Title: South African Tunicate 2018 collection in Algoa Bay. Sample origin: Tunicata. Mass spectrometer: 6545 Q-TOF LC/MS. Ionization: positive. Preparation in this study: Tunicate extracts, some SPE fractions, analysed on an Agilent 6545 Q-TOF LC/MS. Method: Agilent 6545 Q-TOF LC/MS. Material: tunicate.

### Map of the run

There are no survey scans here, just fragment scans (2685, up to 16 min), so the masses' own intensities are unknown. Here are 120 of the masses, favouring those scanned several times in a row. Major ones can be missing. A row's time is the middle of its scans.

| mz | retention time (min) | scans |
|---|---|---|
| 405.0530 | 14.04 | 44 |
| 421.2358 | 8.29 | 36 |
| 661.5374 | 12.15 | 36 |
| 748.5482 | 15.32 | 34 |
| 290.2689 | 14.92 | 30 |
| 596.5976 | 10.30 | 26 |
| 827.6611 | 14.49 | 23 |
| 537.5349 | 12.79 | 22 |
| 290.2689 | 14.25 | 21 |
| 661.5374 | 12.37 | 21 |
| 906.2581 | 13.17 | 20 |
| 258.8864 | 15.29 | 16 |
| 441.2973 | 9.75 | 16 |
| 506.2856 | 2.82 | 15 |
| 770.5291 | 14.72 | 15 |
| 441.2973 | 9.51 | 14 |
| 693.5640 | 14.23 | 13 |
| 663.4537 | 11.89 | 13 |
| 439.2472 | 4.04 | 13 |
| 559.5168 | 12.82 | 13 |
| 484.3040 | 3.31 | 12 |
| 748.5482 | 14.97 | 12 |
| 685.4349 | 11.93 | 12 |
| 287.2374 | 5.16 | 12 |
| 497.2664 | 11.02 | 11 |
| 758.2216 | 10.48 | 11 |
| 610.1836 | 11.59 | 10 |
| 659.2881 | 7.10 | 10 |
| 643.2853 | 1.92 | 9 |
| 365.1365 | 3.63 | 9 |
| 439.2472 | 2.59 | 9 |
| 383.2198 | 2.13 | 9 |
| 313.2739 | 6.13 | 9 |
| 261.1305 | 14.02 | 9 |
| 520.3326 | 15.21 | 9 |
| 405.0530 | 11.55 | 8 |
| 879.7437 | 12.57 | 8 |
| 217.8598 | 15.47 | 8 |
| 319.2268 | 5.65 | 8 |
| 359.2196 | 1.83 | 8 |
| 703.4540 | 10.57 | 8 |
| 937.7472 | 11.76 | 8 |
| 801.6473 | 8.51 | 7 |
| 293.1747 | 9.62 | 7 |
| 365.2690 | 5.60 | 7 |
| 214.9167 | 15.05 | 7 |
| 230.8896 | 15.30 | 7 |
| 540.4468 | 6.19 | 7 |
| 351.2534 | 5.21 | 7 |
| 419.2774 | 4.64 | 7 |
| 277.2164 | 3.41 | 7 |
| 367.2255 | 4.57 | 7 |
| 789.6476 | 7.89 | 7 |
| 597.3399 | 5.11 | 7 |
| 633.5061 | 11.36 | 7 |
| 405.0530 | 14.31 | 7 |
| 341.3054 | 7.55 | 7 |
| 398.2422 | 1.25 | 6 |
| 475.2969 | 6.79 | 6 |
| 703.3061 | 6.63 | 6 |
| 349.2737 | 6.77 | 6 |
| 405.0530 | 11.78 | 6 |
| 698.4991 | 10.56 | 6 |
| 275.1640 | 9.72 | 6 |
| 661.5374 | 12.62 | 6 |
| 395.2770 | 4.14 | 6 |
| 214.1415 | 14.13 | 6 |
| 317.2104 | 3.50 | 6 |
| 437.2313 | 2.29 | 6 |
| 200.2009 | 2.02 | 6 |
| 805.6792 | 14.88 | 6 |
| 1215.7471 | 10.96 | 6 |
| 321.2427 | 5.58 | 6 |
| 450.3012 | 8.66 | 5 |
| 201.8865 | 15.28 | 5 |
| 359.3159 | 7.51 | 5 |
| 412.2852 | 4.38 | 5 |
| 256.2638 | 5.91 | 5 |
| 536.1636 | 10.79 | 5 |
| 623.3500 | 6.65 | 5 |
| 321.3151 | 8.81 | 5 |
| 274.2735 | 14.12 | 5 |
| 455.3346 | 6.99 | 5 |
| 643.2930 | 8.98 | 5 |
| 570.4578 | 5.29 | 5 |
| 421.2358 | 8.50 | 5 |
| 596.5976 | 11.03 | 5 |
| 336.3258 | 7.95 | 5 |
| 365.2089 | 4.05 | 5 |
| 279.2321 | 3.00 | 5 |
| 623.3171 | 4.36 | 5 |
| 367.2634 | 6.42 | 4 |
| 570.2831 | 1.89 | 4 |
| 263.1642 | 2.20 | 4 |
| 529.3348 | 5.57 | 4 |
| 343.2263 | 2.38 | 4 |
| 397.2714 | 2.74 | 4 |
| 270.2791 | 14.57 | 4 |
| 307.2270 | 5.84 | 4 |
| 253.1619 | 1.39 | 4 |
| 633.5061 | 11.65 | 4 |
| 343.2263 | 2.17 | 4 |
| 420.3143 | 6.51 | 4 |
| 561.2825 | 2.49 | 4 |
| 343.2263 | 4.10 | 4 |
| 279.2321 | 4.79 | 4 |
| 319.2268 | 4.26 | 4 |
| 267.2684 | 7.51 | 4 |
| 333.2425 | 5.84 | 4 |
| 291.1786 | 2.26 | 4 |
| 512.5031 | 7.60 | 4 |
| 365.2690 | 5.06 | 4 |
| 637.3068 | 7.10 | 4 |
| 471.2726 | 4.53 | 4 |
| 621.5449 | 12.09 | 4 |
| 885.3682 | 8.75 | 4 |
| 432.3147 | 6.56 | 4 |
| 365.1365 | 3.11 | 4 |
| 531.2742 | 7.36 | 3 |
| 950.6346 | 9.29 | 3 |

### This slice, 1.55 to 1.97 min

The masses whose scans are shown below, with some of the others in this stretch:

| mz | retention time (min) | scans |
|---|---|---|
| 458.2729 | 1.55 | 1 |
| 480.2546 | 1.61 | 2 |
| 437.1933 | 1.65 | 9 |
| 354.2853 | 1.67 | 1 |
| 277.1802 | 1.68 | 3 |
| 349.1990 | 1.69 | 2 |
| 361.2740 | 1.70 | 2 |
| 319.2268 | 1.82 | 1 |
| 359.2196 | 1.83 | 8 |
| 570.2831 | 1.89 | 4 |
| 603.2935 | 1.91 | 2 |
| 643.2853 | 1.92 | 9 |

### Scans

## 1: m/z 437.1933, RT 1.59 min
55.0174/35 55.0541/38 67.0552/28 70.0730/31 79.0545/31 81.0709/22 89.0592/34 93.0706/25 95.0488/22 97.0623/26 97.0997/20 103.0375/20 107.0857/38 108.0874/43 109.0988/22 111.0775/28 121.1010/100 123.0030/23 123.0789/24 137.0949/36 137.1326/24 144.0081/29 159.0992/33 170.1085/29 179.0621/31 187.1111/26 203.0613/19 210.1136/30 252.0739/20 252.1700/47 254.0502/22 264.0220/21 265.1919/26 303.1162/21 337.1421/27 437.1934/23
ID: Tentative composition C24H30NaO6+. Confidence 0.72.
Assigned peaks:
55.0174 = C3H3O+
55.0541 = C4H7+
79.0545 = C6H7+
93.0706 = C7H9+
95.0488 = C6H7O+
97.0623 = C4H10NaO+
107.0857 = C8H11+
111.0775 = C5H12NaO+
121.1010 = C9H13+
123.0789 = C6H12NaO+
137.1326 = C10H17+
170.1085 = C13H14+•
187.1111 = C13H15O+
437.1934 = precursor

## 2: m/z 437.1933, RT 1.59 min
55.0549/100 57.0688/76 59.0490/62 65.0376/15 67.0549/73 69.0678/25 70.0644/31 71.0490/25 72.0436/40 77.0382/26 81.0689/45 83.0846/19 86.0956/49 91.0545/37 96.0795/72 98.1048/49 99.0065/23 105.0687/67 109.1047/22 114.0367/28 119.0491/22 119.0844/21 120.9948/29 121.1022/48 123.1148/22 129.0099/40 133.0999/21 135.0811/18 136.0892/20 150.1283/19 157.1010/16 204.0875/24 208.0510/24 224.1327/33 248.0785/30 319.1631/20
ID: Small ions: 157.1010 C12H13+, 150.1283 C10H16N+, 135.0811 C9H11O+, 91.0545 C7H7+, 86.0956 C5H12N+, 83.0846 C6H11+, 81.0689 C6H9+, 77.0382 C6H5+, 72.0436 C3H6NO+, 70.0644 C4H8N+, 67.0549 C5H7+, 65.0376 C5H5+, 59.0490 C3H7O+, 55.0549 C4H7+.

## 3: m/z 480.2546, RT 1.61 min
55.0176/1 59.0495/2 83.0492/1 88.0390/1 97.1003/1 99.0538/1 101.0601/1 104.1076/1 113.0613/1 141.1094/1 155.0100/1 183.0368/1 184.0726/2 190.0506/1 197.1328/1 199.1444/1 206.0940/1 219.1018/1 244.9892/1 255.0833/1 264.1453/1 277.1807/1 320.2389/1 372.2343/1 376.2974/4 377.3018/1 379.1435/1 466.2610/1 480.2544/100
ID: Small ions: 104.1076 C5H14NO+, 101.0601 C5H9O2+, 97.1003 C7H13+, 88.0390 C3H6NO2+, 83.0492 C5H7O+, 59.0495 C3H7O+, 55.0176 C3H3O+.

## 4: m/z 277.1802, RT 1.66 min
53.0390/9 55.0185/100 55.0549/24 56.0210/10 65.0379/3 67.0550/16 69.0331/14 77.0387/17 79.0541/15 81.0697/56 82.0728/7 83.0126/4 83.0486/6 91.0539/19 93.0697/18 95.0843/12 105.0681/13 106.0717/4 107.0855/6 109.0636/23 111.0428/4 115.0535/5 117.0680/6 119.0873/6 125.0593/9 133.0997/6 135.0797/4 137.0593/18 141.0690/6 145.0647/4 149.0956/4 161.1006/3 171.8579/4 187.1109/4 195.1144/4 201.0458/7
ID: Ion formula C17H25O3+; adduct and structure open. Confidence 0.95.
Assigned peaks:
53.0390 = C4H5+
55.0185 = C3H3O+
55.0549 = C4H7+
67.0550 = C5H7+
69.0331 = C4H5O+
77.0387 = C6H5+
79.0541 = C6H7+
81.0697 = C6H9+
83.0486 = C5H7O+
91.0539 = C7H7+
93.0697 = C7H9+
107.0855 = C8H11+
115.0535 = C9H7+
125.0593 = C7H9O2+
137.0593 = C8H9O2+
141.0690 = C11H9+
149.0956 = C10H13O+
187.1109 = C13H15O+ (C4H10O2 lost)

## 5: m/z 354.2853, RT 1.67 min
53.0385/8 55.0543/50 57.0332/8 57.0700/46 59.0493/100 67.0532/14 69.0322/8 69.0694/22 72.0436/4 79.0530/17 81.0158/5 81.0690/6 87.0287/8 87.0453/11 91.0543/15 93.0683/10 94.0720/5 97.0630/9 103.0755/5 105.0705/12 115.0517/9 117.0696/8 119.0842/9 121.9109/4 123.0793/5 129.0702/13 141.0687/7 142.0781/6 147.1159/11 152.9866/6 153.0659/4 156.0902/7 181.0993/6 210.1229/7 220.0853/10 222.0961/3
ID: C17H40NO6+; most likely C17H36O6 as [M+NH4]+. No structure assigned. Confidence 0.87. Class: Organooxygen compounds. A better scan would help confirm this.
Assigned peaks:
53.0385 = C4H5+
55.0543 = C4H7+
57.0332 = C3H5O+
57.0700 = C4H9+
59.0493 = C3H7O+
67.0532 = C5H7+
69.0694 = C5H9+
81.0690 = C6H9+
91.0543 = C7H7+
103.0755 = C5H11O2+
105.0705 = C8H9+
117.0696 = C9H9+
129.0702 = C10H9+
147.1159 = C11H15+
Possible structures for C17H36O6 [M+NH4]+ (probability):
0.38 CCCCOCCOCCOCOCCOCCOCCCC
0.62 something else

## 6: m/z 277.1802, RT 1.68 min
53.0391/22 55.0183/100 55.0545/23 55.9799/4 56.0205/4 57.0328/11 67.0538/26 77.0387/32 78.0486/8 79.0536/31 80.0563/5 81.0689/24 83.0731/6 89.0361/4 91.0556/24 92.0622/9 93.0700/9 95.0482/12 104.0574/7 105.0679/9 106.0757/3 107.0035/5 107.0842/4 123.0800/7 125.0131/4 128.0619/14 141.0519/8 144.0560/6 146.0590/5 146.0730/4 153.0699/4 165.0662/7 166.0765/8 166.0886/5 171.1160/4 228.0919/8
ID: C17H25O3+; most likely C17H24O3 as [M+H]+. No structure assigned. Confidence 0.73.
Assigned peaks:
53.0391 = C4H5+
55.0183 = C3H3O+
55.0545 = C4H7+
57.0328 = C3H5O+
67.0538 = C5H7+
77.0387 = C6H5+
79.0536 = C6H7+
81.0689 = C6H9+
93.0700 = C7H9+
95.0482 = C6H7O+
123.0800 = C8H11O+
128.0619 = C10H8+•

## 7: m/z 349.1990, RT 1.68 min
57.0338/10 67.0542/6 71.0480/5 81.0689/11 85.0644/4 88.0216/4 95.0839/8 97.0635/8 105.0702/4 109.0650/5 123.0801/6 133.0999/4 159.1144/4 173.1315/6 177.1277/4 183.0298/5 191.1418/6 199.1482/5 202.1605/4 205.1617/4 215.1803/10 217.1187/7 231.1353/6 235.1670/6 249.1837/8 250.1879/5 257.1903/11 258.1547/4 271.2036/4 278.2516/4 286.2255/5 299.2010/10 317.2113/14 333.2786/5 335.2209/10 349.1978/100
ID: Small ions: 173.1315 C13H17+, 109.0650 C7H9O+, 105.0702 C8H9+, 67.0542 C5H7+, 57.0338 C3H5O+.

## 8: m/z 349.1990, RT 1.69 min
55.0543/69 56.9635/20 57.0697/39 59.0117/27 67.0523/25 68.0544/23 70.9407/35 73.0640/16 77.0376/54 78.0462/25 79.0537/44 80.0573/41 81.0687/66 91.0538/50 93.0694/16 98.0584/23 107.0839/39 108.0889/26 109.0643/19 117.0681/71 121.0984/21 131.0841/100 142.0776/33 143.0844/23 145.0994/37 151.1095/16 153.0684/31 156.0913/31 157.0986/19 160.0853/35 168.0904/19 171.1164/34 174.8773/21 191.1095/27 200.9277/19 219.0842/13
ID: Tentative composition C18H30NaO5+. Confidence 0.57.
Assigned peaks:
55.0543 = C4H7+
57.0697 = C4H9+
73.0640 = C4H9O+
77.0376 = C6H5+
78.0462 = C6H6+•
79.0537 = C6H7+
91.0538 = C7H7+
93.0694 = C7H9+
109.0643 = C7H9O+
142.0776 = C11H10+•
151.1095 = C8H16NaO+
171.1164 = C13H15+

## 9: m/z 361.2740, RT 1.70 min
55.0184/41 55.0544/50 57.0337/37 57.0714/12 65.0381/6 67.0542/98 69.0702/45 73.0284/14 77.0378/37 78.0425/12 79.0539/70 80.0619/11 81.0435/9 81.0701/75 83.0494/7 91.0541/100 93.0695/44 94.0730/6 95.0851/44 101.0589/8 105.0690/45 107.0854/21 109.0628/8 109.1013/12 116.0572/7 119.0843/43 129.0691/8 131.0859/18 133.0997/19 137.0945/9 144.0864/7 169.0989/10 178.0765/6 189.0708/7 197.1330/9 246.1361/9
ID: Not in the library, but it fragments like Oxandrolone (CC12COC(=O)CC1CCC1C2CCC2(C)C1CCC2(C)O) offset by +54.0470 = +C4H6. (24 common, 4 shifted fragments) That gives C23H36O3 ([M+H]+). The scaffold is a hypothesis.
Assigned peaks:
55.0184 = C3H3O+
55.0544 = C4H7+
65.0381 = C5H5+
67.0542 = C5H7+
69.0702 = C5H9+
77.0378 = C6H5+
79.0539 = C6H7+
81.0701 = C6H9+
83.0494 = C5H7O+
91.0541 = C7H7+
93.0695 = C7H9+
95.0851 = C7H11+
105.0690 = C8H9+
107.0854 = C8H11+
109.1013 = C8H13+
129.0691 = C10H9+
131.0859 = C10H11+
197.1330 = C15H17+

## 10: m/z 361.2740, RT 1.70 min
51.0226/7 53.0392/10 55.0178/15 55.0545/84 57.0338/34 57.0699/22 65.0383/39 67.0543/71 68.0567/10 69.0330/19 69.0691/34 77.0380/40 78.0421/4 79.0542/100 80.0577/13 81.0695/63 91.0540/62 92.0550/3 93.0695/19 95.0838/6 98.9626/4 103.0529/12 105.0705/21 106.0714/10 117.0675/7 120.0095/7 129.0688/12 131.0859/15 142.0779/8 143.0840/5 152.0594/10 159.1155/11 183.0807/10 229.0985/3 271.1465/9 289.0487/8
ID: C23H37O3+; most likely C23H36O3 as [M+H]+. No structure assigned. Confidence 0.89.
Assigned peaks:
51.0226 = C4H3+
53.0392 = C4H5+
55.0178 = C3H3O+
55.0545 = C4H7+
57.0338 = C3H5O+
57.0699 = C4H9+
65.0383 = C5H5+
67.0543 = C5H7+
69.0330 = C4H5O+
69.0691 = C5H9+
77.0380 = C6H5+
79.0542 = C6H7+
81.0695 = C6H9+
91.0540 = C7H7+
93.0695 = C7H9+
105.0705 = C8H9+
131.0859 = C10H11+
183.0807 = C13H11O+

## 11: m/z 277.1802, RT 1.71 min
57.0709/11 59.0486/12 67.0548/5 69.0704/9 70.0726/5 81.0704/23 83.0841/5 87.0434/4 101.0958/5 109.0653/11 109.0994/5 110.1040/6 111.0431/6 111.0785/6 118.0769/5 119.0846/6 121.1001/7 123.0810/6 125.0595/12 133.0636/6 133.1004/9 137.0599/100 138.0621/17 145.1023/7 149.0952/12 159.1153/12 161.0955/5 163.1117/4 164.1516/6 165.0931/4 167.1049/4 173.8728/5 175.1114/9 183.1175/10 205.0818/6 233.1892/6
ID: Ion formula C17H25O3+; adduct and structure open. Confidence 0.99.
Assigned peaks:
59.0486 = C3H7O+
67.0548 = C5H7+
69.0704 = C5H9+
81.0704 = C6H9+
87.0434 = C4H7O2+
101.0958 = C6H13O+
109.0653 = C7H9O+
111.0431 = C6H7O2+
119.0846 = C9H11+
121.1001 = C9H13+
123.0810 = C8H11O+
125.0595 = C7H9O2+
133.1004 = C10H13+
137.0599 = C8H9O2+
149.0952 = C10H13O+
161.0955 = C11H13O+
163.1117 = C11H15O+
175.1114 = C12H15O+
183.1175 = C14H15+
233.1892 = C16H25O+ (CO2 lost)

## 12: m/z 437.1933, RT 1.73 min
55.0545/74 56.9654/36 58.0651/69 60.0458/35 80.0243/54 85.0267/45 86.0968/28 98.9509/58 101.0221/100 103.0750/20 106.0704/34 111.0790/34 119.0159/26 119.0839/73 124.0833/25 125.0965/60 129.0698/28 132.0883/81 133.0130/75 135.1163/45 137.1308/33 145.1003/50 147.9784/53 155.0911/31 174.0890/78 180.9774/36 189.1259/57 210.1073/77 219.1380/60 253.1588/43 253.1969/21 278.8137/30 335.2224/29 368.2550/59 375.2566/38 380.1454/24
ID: Small ions: 145.1003 C11H13+, 135.1163 C10H15+, 129.0698 C10H9+, 125.0965 C8H13O+, 86.0968 C5H12N+, 58.0651 C3H8N+, 55.0545 C4H7+.

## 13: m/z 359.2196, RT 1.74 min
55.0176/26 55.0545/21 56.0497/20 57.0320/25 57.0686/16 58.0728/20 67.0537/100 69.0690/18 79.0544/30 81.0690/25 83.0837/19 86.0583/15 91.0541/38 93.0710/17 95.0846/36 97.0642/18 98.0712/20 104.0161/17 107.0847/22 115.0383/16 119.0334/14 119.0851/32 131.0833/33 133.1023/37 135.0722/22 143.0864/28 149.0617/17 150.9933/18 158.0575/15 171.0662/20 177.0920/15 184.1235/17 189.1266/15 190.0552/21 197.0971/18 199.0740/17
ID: C20H32NaO4+; most likely C20H32O4 as [M+Na]+. No structure assigned. Confidence 0.85.
Assigned peaks:
55.0176 = C3H3O+
55.0545 = C4H7+
67.0537 = C5H7+
69.0690 = C5H9+
79.0544 = C6H7+
81.0690 = C6H9+
91.0541 = C7H7+
95.0846 = C7H11+
97.0642 = C6H9O+
107.0847 = C8H11+
115.0383 = C5H7O3+
119.0334 = C4H7O4+
119.0851 = C9H11+
143.0864 = C11H11+
189.1266 = C13H17O+
Possible structures for C20H32O4 [M+Na]+ (probability):
0.24 Prostaglandin A1, CCCCCC(O)C=CC1C=CC(=O)C1CCCCCCC(=O)O
0.08 PGB1, CCCCCC(O)C=CC1=C(CCCCCCC(=O)O)C(=O)CC1
0.68 something else

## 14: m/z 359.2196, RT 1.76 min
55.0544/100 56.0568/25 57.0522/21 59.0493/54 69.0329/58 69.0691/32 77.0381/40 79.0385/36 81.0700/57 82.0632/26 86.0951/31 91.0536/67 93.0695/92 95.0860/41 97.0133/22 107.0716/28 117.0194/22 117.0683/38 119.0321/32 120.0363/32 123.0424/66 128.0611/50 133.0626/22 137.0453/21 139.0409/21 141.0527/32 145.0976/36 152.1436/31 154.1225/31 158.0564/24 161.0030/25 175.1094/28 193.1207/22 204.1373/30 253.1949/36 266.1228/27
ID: Small ions: 152.1436 C10H18N+, 95.0860 C7H11+, 93.0695 C7H9+, 91.0536 C7H7+, 81.0700 C6H9+, 79.0385 C2H7O3+, 77.0381 C6H5+, 69.0691 C5H9+, 59.0493 C3H7O+, 55.0544 C4H7+.

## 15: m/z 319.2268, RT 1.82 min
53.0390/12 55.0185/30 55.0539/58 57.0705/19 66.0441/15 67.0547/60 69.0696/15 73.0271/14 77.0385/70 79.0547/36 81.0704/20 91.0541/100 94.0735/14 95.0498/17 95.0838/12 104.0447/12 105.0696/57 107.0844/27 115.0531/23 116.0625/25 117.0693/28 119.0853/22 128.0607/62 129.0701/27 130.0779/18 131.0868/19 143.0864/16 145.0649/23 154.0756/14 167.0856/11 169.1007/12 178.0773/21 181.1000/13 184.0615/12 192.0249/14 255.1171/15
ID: C20H31O3+; most likely C20H30O3 as [M+H]+. No structure assigned. Confidence 0.83.
Assigned peaks:
53.0390 = C4H5+
55.0185 = C3H3O+
55.0539 = C4H7+
57.0705 = C4H9+
67.0547 = C5H7+
69.0696 = C5H9+
77.0385 = C6H5+
79.0547 = C6H7+
81.0704 = C6H9+
91.0541 = C7H7+
95.0498 = C6H7O+
105.0696 = C8H9+
116.0625 = C9H8+•
117.0693 = C9H9+
119.0853 = C9H11+
129.0701 = C10H9+
130.0779 = C10H10+•
145.0649 = C10H9O+
167.0856 = C13H11+
169.1007 = C13H13+

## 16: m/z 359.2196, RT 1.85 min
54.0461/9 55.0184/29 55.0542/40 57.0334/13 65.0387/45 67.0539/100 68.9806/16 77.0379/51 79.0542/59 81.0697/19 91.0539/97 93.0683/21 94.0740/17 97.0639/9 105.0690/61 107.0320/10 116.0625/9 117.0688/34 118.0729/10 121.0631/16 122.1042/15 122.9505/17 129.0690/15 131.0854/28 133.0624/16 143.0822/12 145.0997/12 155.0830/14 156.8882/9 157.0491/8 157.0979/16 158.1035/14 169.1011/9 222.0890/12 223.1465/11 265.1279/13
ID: C20H32NaO4+; most likely C20H32O4 as [M+Na]+. No structure assigned. Confidence 1.00.
Assigned peaks:
55.0184 = C3H3O+
55.0542 = C4H7+
57.0334 = C3H5O+
65.0387 = C5H5+
67.0539 = C5H7+
77.0379 = C6H5+
79.0542 = C6H7+
81.0697 = C6H9+
91.0539 = C7H7+
97.0639 = C6H9O+
105.0690 = C8H9+
117.0688 = C9H9+
121.0631 = C6H10NaO+
129.0690 = C10H9+
131.0854 = C10H11+
133.0624 = C7H10NaO+
157.0491 = C7H9O4+
169.1011 = C13H13+

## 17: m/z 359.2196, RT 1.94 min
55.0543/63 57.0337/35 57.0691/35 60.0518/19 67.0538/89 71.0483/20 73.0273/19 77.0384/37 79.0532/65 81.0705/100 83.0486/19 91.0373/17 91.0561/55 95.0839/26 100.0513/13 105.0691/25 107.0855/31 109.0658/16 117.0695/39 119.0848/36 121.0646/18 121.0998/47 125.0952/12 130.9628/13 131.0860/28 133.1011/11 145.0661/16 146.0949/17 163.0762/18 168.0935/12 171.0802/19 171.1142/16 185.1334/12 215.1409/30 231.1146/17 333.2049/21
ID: Tentative composition C20H32NaO4+. Confidence 0.81.
Assigned peaks:
55.0543 = C4H7+
57.0337 = C3H5O+
57.0691 = C4H9+
67.0538 = C5H7+
71.0483 = C4H7O+
77.0384 = C6H5+
79.0532 = C6H7+
81.0705 = C6H9+
83.0486 = C5H7O+
105.0691 = C8H9+
107.0855 = C8H11+
117.0695 = C9H9+
119.0848 = C9H11+
121.0646 = C8H9O+
125.0952 = C8H13O+
131.0860 = C10H11+
133.1011 = C10H13+
163.0762 = C10H11O2+
168.0935 = C13H12+•
171.0802 = C12H11O+
185.1334 = C14H17+
215.1409 = C13H20NaO+
Possible structures for C20H32O4 [M+Na]+ (probability):
0.08 Prostaglandin A1, CCCCCC(O)C=CC1C=CC(=O)C1CCCCCCC(=O)O
0.07 PGB1, CCCCCC(O)C=CC1=C(CCCCCCC(=O)O)C(=O)CC1
0.85 something else

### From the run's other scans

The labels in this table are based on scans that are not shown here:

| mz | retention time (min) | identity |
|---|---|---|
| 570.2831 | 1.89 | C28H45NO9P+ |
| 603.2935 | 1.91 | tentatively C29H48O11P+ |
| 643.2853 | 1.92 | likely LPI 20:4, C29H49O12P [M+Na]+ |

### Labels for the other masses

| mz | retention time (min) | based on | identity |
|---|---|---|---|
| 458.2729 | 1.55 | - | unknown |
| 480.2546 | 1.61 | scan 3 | unknown |
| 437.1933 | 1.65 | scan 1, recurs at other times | tentatively C24H30NaO6+ (perhaps background, or a peak's tail) |
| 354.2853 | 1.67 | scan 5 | probably C17H36O6 [M+NH4]+ |
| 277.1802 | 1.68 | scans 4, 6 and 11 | probably C17H24O3 [M+H]+ |
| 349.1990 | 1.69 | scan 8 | tentatively C18H30NaO5+ |
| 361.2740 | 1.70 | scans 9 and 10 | probably C23H36O3 [M+H]+ |
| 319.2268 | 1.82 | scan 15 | probably C20H30O3 [M+H]+ |
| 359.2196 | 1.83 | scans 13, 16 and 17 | probably C20H32O4 [M+Na]+ |